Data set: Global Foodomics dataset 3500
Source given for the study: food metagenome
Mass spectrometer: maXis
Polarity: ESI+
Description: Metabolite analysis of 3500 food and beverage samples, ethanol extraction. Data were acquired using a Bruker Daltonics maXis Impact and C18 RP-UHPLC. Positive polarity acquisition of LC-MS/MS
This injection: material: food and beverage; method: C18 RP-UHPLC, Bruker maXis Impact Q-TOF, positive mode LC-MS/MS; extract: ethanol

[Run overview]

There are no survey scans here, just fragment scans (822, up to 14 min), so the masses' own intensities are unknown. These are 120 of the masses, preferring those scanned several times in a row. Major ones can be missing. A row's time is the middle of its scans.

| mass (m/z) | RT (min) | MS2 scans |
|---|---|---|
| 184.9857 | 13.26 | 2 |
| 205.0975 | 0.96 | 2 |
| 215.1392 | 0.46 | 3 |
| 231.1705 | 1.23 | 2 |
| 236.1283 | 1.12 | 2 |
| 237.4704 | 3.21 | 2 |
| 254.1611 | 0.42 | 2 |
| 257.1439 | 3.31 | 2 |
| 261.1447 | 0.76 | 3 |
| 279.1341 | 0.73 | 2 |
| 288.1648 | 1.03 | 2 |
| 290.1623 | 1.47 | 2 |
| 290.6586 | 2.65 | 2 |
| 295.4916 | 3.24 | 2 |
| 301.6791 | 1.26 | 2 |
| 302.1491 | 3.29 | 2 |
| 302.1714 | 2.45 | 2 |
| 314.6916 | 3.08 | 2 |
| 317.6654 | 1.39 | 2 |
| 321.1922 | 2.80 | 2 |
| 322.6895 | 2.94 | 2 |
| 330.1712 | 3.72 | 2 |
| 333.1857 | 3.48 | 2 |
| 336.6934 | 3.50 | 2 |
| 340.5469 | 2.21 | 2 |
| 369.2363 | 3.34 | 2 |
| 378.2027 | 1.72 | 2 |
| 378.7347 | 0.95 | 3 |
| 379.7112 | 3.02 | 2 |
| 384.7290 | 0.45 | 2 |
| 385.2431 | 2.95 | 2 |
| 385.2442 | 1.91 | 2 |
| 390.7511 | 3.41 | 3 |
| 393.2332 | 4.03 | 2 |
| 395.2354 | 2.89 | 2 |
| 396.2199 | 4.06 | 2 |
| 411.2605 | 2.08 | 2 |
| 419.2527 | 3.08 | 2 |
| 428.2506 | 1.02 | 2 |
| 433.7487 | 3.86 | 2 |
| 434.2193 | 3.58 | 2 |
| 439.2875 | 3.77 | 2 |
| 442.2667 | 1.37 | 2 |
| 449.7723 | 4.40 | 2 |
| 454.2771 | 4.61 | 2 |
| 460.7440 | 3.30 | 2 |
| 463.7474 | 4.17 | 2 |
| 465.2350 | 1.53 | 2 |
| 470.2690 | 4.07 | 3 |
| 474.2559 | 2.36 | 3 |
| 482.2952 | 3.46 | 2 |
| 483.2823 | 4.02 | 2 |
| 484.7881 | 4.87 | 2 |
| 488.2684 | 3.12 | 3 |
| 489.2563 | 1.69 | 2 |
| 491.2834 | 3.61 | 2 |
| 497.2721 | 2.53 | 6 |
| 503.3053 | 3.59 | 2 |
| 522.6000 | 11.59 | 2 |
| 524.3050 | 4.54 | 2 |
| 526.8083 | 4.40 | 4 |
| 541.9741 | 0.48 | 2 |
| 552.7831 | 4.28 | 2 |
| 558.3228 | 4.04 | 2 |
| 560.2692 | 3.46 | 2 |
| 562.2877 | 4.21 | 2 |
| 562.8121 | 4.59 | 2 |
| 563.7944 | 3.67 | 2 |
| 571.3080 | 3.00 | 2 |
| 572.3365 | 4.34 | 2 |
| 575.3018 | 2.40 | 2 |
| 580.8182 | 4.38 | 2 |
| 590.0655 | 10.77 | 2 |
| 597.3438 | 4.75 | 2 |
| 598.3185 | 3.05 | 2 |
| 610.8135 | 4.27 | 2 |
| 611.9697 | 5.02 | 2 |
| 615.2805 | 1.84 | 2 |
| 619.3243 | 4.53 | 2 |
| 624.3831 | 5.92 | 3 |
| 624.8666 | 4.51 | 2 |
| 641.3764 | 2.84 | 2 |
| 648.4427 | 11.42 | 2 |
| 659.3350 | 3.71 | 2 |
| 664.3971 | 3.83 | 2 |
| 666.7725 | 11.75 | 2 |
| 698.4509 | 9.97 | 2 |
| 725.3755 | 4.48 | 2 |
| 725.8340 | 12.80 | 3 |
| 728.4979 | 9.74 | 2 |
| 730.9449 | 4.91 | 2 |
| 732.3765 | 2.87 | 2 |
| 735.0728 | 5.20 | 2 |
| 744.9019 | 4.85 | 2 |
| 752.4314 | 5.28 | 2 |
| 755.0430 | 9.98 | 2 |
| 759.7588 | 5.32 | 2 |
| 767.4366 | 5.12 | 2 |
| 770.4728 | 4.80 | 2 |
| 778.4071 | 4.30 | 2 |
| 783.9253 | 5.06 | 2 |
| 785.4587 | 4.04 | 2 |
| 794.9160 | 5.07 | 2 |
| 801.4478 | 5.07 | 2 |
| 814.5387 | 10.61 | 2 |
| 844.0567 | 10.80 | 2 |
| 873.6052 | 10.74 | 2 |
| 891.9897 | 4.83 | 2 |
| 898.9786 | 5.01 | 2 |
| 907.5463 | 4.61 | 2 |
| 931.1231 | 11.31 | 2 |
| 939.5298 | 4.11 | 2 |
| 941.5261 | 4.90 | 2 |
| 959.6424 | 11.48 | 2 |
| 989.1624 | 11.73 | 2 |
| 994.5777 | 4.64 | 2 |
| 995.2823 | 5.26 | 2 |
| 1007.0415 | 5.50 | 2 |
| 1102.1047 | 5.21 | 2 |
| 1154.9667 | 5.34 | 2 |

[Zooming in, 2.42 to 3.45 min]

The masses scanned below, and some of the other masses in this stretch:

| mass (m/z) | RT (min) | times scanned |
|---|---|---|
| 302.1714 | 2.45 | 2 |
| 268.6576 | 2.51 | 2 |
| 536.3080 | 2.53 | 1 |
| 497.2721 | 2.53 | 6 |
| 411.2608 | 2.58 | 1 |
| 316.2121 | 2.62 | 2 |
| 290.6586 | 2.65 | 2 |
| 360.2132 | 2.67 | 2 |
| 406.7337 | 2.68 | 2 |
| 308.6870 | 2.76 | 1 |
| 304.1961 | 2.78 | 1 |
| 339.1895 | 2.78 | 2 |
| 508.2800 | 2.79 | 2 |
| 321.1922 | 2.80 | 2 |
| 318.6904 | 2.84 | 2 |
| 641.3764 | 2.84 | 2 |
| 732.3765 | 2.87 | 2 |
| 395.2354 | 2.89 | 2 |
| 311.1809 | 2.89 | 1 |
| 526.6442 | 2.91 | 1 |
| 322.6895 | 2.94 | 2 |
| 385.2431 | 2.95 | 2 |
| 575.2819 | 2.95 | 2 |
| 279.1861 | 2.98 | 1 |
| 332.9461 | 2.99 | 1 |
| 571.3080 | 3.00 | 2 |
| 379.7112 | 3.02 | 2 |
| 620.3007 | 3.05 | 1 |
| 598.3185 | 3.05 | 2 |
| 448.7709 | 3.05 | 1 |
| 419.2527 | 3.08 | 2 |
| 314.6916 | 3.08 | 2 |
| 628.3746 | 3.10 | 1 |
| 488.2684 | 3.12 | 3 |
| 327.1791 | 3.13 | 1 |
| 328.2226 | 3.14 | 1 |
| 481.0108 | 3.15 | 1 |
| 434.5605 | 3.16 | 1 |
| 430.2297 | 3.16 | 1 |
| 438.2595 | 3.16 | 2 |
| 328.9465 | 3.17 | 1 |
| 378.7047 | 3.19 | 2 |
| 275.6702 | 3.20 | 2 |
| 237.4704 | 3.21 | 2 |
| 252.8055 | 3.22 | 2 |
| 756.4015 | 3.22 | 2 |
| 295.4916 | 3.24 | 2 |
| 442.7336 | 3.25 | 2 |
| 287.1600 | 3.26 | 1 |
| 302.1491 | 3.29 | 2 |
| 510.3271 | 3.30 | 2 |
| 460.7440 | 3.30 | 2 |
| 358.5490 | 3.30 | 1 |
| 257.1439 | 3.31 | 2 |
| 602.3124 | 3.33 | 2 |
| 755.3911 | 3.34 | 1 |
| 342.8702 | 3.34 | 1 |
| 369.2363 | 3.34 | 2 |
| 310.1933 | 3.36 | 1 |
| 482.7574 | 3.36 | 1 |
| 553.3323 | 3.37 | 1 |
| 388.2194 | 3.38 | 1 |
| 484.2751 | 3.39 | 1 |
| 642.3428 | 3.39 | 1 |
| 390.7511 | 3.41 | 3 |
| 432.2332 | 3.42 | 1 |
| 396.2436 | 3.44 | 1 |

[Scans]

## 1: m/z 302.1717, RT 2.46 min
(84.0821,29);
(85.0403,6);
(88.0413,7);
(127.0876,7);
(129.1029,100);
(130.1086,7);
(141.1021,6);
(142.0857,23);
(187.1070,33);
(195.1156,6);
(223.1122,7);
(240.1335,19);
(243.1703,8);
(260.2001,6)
By mass alone: 129.1029 C6H13N2O+, 127.0876 C6H11N2O+, 85.0403 C3H5N2O+.

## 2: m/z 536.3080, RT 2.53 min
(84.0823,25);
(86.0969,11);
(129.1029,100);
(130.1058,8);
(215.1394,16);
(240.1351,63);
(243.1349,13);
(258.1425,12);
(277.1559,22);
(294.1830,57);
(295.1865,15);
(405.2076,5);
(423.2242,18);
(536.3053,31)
Ion C26H42N5O7+, likely [M+H]+ of C26H41N5O7; structure open. Estimated probability 0.96.
Peaks: m/z 86.0969 C5H12N+; m/z 129.1029 C6H13N2O+; m/z 215.1394 C10H19N2O3+; m/z 240.1351 C11H18N3O3+; m/z 243.1349 C11H19N2O4+; m/z 258.1425 C6H20N5O6+; m/z 277.1559 C15H21N2O3+; m/z 294.1830 C15H24N3O3+; m/z 423.2242 C20H31N4O6+; m/z 536.3053 C26H42N5O7+ (precursor)

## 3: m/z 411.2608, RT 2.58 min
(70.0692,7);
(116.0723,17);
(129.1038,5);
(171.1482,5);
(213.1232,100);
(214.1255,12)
Likely CC(C)C(N)C(=O)NC(C(=O)N1CCCC1C(=O)N1CCCC1C(=O)O)C(C)C or a close isomer (C20H34N4O5, [M+H]+). A better scan would help confirm this. Estimated probability 0.71.
Peaks: m/z 213.1232 C10H17N2O3+

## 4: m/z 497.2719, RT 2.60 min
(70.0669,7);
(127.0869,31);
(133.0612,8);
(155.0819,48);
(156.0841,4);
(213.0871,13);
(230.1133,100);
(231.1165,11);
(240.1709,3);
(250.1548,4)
[M+H]+ of C22H36N6O7; a weak lead is CCC(C)C(NC(=O)C1CCCN1C(=O)CN)C(=O)N1CCCC1C(=O)NC(CC(N)=O)C(=O)O or something close to it. Estimated probability 0.52.
Peaks: m/z 127.0869 C6H11N2O+; m/z 133.0612 C4H9N2O3+; m/z 155.0819 C7H11N2O2+; m/z 213.0871 C9H13N2O4+

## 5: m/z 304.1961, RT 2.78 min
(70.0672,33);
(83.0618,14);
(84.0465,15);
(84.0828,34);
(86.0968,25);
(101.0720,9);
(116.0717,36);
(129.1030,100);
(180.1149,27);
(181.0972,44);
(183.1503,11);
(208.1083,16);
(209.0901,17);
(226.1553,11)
By mass alone: 116.0717 C5H10NO2+, 101.0720 C4H9N2O+, 86.0968 C5H12N+. Often a marker: 86.0968 (leucine or isoleucine immonium); isomers are possible.

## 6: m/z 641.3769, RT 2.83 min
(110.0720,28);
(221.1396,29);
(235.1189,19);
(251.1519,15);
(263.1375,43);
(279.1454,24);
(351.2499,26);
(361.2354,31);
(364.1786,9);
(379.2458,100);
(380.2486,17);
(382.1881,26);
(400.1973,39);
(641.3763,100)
Ion C32H49N8O6+, likely [M+H]+ of C32H48N8O6; structure open. Estimated probability 0.90.
Peaks: m/z 110.0720 C5H8N3+; m/z 251.1519 C12H19N4O2+; m/z 263.1375 C10H15N8O+; m/z 279.1454 C13H19N4O3+; m/z 379.2458 C18H31N6O3+; m/z 382.1881 C20H24N5O3+; m/z 400.1973 C15H26N7O6+; m/z 641.3763 C32H49N8O6+ (precursor)
Candidates for C32H48N8O6 [M+H]+, with the chance of each: 21% CCC(C)C(NC(=O)C(N)CCCCN)C(=O)NC(Cc1cnc[nH]1)C(=O)N1CCCC1C(=O)NC(Cc1ccccc1)C(=O)O; 79% none of these

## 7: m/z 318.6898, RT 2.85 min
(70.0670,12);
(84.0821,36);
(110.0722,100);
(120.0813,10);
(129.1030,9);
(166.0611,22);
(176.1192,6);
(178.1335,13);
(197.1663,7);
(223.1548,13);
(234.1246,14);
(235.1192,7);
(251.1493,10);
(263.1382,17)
Not annotated.

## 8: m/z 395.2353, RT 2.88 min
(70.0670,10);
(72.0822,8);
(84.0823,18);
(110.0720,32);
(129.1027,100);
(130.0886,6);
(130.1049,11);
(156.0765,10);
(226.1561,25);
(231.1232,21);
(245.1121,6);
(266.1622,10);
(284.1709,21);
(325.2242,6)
By mass alone: 129.1027 C6H13N2O+.

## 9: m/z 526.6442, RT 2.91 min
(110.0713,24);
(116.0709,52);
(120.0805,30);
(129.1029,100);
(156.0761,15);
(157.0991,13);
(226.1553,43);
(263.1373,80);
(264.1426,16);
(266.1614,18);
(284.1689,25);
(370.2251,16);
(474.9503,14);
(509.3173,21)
By mass alone: 129.1029 C6H13N2O+, 120.0805 C8H10N+, 116.0709 C5H10NO2+, 110.0713 C5H8N3+. Often a marker: 120.0805 (phenylalanine immonium), 110.0713 (histidine immonium); isomers are possible.

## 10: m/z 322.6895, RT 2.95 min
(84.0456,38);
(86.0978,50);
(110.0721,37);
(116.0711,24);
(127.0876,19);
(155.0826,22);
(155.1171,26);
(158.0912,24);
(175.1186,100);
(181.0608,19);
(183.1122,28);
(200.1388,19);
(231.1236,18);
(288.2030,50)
By mass alone: 116.0711 C5H10NO2+.

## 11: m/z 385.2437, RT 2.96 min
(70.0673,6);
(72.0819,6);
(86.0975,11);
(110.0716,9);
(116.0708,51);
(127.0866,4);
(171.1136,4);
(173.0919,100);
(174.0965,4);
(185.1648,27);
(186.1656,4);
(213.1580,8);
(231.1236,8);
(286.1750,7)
Ion C18H33N4O5+, likely [M+H]+ of C18H32N4O5; structure open. Estimated probability 0.99. Class: Polypeptides.
Peaks: m/z 72.0819 C4H10N+; m/z 86.0975 C5H12N+; m/z 110.0716 C5H8N3+; m/z 116.0708 C5H10NO2+; m/z 127.0866 C6H11N2O+; m/z 173.0919 C7H13N2O3+; m/z 185.1648 C10H21N2O+; m/z 231.1236 C11H19O5+

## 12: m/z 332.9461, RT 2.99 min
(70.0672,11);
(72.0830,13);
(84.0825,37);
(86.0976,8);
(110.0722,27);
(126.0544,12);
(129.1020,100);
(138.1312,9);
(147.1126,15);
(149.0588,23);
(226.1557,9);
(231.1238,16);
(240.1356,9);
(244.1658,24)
By mass alone: 86.0976 C5H12N+.

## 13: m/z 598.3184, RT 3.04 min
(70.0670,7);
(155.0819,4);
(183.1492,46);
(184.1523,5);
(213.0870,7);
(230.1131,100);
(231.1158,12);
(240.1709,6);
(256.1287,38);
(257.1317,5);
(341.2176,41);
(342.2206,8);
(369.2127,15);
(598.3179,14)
Ion C26H44N7O9+, likely [M+H]+ of C26H43N7O9; structure open. Estimated probability 0.97. Class: Polypeptides.
Peaks: m/z 155.0819 C7H11N2O2+; m/z 183.1492 C10H19N2O+; m/z 213.0870 C9H13N2O4+; m/z 230.1131 C7H14N6O3+•; m/z 240.1709 C12H22N3O2+; m/z 341.2176 C15H33O8+; m/z 369.2127 C16H33O9+; m/z 598.3179 C26H44N7O9+ (precursor)
Candidates for C26H43N7O9 [M+H]+, with the chance of each: 15% CCC(C)C(NC(=O)C1CCCN1C(=O)CNC(=O)C(N)C(C)O)C(=O)N1CCCC1C(=O)NC(CC(N)=O)C(=O)O (in silico); 85% none of these

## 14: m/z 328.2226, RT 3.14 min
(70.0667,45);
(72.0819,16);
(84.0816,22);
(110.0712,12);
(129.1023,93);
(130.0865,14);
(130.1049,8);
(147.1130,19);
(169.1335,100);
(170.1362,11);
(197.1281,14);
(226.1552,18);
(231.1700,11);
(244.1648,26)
Ion C16H30N3O4+, likely [M+H]+ of C16H29N3O4; structure open. Estimated probability 0.99.
Peaks: m/z 72.0819 C4H10N+; m/z 84.0816 C5H10N+; m/z 110.0712 C5H8N3+; m/z 129.1023 C6H13N2O+; m/z 130.0865 C6H12NO2+; m/z 147.1130 C6H15N2O2+; m/z 169.1335 C9H17N2O+; m/z 226.1552 C11H20N3O2+

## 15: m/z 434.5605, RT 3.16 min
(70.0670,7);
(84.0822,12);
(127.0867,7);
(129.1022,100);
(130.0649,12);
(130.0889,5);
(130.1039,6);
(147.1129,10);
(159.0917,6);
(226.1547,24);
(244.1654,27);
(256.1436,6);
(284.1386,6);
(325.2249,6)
By mass alone: 159.0917 C10H11N2+, 147.1129 C6H15N2O2+, 130.0649 C9H8N+.

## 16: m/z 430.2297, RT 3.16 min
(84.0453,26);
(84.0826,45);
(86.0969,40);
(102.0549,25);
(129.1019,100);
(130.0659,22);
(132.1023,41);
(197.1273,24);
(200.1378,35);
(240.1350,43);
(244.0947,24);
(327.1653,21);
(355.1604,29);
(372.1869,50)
By mass alone: 130.0659 C9H8N+, 102.0549 C4H8NO2+, 86.0969 C5H12N+, 84.0453 C4H6NO+. Often a marker: 130.0659 (indole methylene), 86.0969 (leucine or isoleucine immonium), 84.0453 (glutamate or glutamine fragment); isomers are possible.

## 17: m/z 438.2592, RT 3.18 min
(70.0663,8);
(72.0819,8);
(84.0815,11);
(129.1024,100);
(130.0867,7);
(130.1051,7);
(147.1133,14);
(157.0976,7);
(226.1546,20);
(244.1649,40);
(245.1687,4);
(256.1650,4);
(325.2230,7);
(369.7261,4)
By mass alone: 147.1133 C6H15N2O2+, 130.0867 C6H12NO2+, 84.0815 C5H10N+.

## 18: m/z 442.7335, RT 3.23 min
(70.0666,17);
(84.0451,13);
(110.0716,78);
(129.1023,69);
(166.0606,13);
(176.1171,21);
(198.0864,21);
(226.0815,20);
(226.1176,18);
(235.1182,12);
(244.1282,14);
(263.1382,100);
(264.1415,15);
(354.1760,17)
By mass alone: 110.0716 C5H8N3+, 84.0451 C4H6NO+. Often a marker: 110.0716 (histidine immonium); isomers are possible.

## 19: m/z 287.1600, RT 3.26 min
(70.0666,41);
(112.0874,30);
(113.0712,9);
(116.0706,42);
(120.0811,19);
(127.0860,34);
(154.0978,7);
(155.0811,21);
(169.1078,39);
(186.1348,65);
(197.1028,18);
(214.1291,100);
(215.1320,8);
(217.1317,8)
By mass alone: 154.0978 C7H12N3O+, 120.0811 C8H10N+, 116.0706 C5H10NO2+, 113.0712 C5H9N2O+, 112.0874 C5H10N3+. Often a marker: 120.0811 (phenylalanine immonium); isomers are possible.

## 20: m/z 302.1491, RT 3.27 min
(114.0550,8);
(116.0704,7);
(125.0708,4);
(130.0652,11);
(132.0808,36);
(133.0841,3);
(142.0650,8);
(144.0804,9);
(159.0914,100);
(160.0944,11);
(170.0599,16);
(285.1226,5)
[M+H]+ of C16H19N3O3; a weak lead is trp-pro, NC(Cc1c[nH]c2ccccc12)C(=O)N1CCCC1C(=O)O or something close to it. A better scan would help confirm this. Estimated probability 0.54.
Peaks: m/z 114.0550 C5H8NO2+; m/z 116.0704 C5H10NO2+; m/z 125.0708 C6H9N2O+; m/z 130.0652 C9H8N+; m/z 132.0808 C9H10N+; m/z 142.0650 C10H8N+; m/z 144.0804 C10H10N+; m/z 159.0914 C10H11N2+; m/z 170.0599 C11H8NO+

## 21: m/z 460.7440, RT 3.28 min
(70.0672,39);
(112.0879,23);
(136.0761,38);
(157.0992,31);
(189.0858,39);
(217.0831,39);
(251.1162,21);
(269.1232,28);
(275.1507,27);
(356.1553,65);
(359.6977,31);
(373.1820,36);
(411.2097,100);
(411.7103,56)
Unknown.

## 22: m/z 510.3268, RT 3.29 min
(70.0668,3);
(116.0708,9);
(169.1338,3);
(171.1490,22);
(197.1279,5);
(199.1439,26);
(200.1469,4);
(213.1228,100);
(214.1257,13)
Likely CC(C)C(N)C(=O)NC(C(=O)NC(C(=O)N1CCCC1C(=O)N1CCCC1C(=O)O)C(C)C)C(C)C or a close isomer (C25H43N5O6, [M+H]+). Estimated probability 0.78. Class: Polypeptides.
Peaks: m/z 116.0708 C5H10NO2+; m/z 171.1490 C9H19N2O+; m/z 213.1228 C8H15N5O2+•

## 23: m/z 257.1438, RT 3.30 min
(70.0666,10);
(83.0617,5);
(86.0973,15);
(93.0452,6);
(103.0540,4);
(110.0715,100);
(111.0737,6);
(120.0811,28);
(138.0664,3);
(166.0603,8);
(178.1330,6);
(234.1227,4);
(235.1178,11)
By mass alone: 120.0811 C8H10N+, 110.0715 C5H8N3+, 93.0452 C5H5N2+, 86.0973 C5H12N+. Often a marker: 120.0811 (phenylalanine immonium), 110.0715 (histidine immonium), 86.0973 (leucine or isoleucine immonium); isomers are possible.

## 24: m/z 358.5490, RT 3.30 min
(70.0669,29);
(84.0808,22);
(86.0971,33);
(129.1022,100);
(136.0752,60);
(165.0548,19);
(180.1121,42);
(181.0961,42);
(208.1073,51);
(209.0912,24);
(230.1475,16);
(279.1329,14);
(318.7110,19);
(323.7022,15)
By mass alone: 86.0971 C5H12N+, 84.0808 C5H10N+. Often a marker: 86.0971 (leucine or isoleucine immonium), 84.0808 (lysine or pipecolate immonium); isomers are possible.

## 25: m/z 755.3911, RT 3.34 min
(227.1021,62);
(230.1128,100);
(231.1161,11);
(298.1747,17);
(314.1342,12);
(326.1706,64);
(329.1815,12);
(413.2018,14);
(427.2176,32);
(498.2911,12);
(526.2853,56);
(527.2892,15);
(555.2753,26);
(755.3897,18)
Ion C33H55N8O12+, likely [M+H]+ of C33H54N8O12; structure open. Estimated probability 0.88.
Peaks: m/z 227.1021 C8H13N5O3+•; m/z 230.1128 C7H14N6O3+•; m/z 329.1815 C13H29O9+; m/z 555.2753 C19H39N8O11+; m/z 755.3897 C33H55N8O12+ (precursor)

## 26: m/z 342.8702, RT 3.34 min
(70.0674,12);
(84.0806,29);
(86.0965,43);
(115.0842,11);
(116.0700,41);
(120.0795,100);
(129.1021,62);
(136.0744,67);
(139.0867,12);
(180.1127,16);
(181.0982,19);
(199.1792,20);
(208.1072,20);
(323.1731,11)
By mass alone: 86.0965 C5H12N+, 84.0806 C5H10N+. Often a marker: 86.0965 (leucine or isoleucine immonium), 84.0806 (lysine or pipecolate immonium); isomers are possible.

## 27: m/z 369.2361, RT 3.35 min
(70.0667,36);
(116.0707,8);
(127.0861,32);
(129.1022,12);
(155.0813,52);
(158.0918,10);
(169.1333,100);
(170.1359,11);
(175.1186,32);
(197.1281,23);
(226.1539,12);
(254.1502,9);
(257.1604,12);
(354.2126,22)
By mass alone: 116.0707 C5H10NO2+.

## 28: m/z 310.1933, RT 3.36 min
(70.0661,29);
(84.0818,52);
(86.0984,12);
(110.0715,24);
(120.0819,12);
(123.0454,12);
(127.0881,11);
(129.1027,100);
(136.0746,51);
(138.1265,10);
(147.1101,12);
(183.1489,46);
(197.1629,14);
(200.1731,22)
By mass alone: 120.0819 C8H10N+, 110.0715 C5H8N3+, 84.0818 C5H10N+, 70.0661 C4H8N+. Often a marker: 110.0715 (histidine immonium), 84.0818 (lysine or pipecolate immonium), 70.0661 (proline immonium); isomers are possible.

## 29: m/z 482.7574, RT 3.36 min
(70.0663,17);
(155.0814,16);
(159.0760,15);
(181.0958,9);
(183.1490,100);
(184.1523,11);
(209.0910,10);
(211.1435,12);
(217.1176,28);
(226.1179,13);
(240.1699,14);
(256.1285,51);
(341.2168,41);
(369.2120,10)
Unknown.

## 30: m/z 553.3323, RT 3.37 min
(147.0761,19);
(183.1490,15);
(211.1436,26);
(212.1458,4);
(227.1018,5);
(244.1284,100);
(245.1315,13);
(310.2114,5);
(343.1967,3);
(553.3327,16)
[M+H]+ of C26H44N6O7; a weak lead is CC(C)CC(N)C(=O)N1CCCC1C(=O)NC(C(=O)N1CCCC1C(=O)NC(CCC(N)=O)C(=O)O)C(C)C or something close to it. Estimated probability 0.54.
Peaks: m/z 183.1490 C10H19N2O+; m/z 211.1436 C9H17N5O+•; m/z 244.1284 C8H16N6O3+•; m/z 553.3327 C26H45N6O7+ (precursor)

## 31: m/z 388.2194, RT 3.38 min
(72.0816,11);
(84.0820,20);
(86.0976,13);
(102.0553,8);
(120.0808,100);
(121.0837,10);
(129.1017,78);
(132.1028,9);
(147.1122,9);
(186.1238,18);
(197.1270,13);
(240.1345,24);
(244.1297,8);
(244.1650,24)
By mass alone: 132.1028 C6H14NO2+, 120.0808 C8H10N+, 102.0553 C4H8NO2+, 86.0976 C5H12N+, 72.0816 C4H10N+. Often a marker: 120.0808 (phenylalanine immonium); isomers are possible.

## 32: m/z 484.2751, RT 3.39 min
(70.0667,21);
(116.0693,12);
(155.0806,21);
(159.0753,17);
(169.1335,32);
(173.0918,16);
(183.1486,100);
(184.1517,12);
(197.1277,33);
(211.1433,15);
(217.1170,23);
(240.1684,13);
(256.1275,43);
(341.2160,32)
Ion formula probably C22H38N5O7+. A better scan would help confirm this. Estimated probability 0.62.
Peaks: m/z 155.0806 C5H9N5O+•; m/z 169.1335 C9H17N2O+; m/z 197.1277 C8H15N5O+•; m/z 211.1433 C9H17N5O+•; m/z 240.1684 C7H22N5O4+

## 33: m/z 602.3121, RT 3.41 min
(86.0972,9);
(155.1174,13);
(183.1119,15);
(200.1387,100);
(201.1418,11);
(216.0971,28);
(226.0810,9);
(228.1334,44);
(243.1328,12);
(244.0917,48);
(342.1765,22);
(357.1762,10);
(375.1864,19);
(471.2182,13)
Ion formula probably C25H44N7O10+. A better scan would help confirm this. Estimated probability 0.73.
Peaks: m/z 86.0972 C5H12N+; m/z 183.1119 C7H13N5O+•; m/z 216.0971 C6H12N6O3+•; m/z 228.1334 C8H16N6O2+•; m/z 243.1328 C9H17N5O3+•; m/z 342.1765 C13H28NO9+; m/z 357.1762 C14H29O10+
Candidates for C25H43N7O10 [M+H]+, with the chance of each: 11% CC(C)CC(NC(=O)C(CC(C)C)NC(=O)C(CC(N)=O)NC(=O)C(CCC(=O)O)NC(=O)C(N)CC(N)=O)C(=O)O; 89% none of these

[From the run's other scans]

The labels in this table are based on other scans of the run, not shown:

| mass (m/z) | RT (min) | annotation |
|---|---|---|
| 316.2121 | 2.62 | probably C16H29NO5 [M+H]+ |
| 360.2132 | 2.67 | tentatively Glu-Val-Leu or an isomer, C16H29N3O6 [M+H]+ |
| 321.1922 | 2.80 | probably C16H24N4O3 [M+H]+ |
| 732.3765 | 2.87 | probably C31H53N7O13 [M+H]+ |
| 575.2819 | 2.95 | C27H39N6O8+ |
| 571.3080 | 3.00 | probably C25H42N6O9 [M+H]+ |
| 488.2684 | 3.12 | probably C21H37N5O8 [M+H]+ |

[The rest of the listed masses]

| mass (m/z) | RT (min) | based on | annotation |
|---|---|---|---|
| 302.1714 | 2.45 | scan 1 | no label |
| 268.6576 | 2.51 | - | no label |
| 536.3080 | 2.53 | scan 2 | probably C26H41N5O7 [M+H]+ |
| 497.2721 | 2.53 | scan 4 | tentatively CCC(C)C(NC(=O)C1CCCN1C(=O)CN)C(=O)N1CCCC1C(=O)NC(CC(N)=O)C(=O)O or an isomer, C22H36N6O7 [M+H]+ |
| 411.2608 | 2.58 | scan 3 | likely CC(C)C(N)C(=O)NC(C(=O)N1CCCC1C(=O)N1CCCC1C(=O)O)C(C)C or an isomer, C20H34N4O5 [M+H]+ |
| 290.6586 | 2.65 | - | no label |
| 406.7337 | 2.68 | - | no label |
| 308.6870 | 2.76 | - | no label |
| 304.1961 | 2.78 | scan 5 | no label |
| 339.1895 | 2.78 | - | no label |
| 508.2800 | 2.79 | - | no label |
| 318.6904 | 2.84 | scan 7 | no label |
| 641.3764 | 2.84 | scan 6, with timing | probably [2M+H]+ of the molecule that gives 321.1922 (C16H24N4O3) |
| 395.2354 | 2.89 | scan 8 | no label |
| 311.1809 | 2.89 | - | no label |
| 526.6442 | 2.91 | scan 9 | no label |
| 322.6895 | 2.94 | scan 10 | no label |
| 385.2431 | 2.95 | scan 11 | probably C18H32N4O5 [M+H]+ |
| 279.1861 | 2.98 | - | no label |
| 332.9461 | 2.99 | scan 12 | no label |
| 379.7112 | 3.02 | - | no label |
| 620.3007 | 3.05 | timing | probably [M+Na]+ of the molecule that gives 598.3185 (C26H43N7O9) |
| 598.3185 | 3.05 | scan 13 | probably C26H43N7O9 [M+H]+ |
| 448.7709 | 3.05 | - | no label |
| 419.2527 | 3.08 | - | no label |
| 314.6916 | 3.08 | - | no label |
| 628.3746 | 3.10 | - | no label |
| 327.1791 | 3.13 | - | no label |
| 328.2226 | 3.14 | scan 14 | probably C16H29N3O4 [M+H]+ |
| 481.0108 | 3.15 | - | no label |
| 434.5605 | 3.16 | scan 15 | no label |
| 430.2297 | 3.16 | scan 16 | no label |
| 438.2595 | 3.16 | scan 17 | no label |
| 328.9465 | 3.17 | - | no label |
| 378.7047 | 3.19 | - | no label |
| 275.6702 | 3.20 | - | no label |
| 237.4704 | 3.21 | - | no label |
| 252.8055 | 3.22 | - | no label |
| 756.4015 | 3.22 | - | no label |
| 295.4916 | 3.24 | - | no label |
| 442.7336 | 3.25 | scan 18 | no label |
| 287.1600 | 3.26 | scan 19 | no label |
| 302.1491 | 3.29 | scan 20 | tentatively trp-pro or an isomer, C16H19N3O3 [M+H]+ |
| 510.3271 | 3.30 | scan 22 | likely CC(C)C(N)C(=O)NC(C(=O)NC(C(=O)N1CCCC1C(=O)N1CCCC1C(=O)O)C(C)C)C(C)C or an isomer, C25H43N5O6 [M+H]+ |
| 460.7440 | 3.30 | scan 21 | no label |
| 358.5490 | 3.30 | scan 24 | no label |
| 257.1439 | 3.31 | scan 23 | no label |
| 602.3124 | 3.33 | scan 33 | tentatively C25H44N7O10+ |
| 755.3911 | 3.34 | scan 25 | probably C33H54N8O12 [M+H]+ |
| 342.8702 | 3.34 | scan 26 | no label |
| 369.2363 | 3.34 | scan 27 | no label |
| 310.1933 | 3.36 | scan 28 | no label |
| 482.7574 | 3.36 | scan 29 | no label |
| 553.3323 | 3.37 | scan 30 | tentatively CC(C)CC(N)C(=O)N1CCCC1C(=O)NC(C(=O)N1CCCC1C(=O)NC(CCC(N)=O)C(=O)O)C(C)C or an isomer, C26H44N6O7 [M+H]+ |
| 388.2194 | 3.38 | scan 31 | no label |
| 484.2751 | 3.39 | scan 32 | tentatively C22H38N5O7+ |
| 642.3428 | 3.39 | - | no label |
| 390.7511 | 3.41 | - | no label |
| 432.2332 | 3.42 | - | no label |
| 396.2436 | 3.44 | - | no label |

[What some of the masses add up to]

- At 2.80 min, 2 masses probably come from one molecule, C16H24N4O3: 321.1922 [M+H]+ and 641.3764 [2M+H]+.
- At 3.05 min, 2 masses probably come from one molecule, C26H43N7O9: 598.3185 [M+H]+ and 620.3007 [M+Na]+.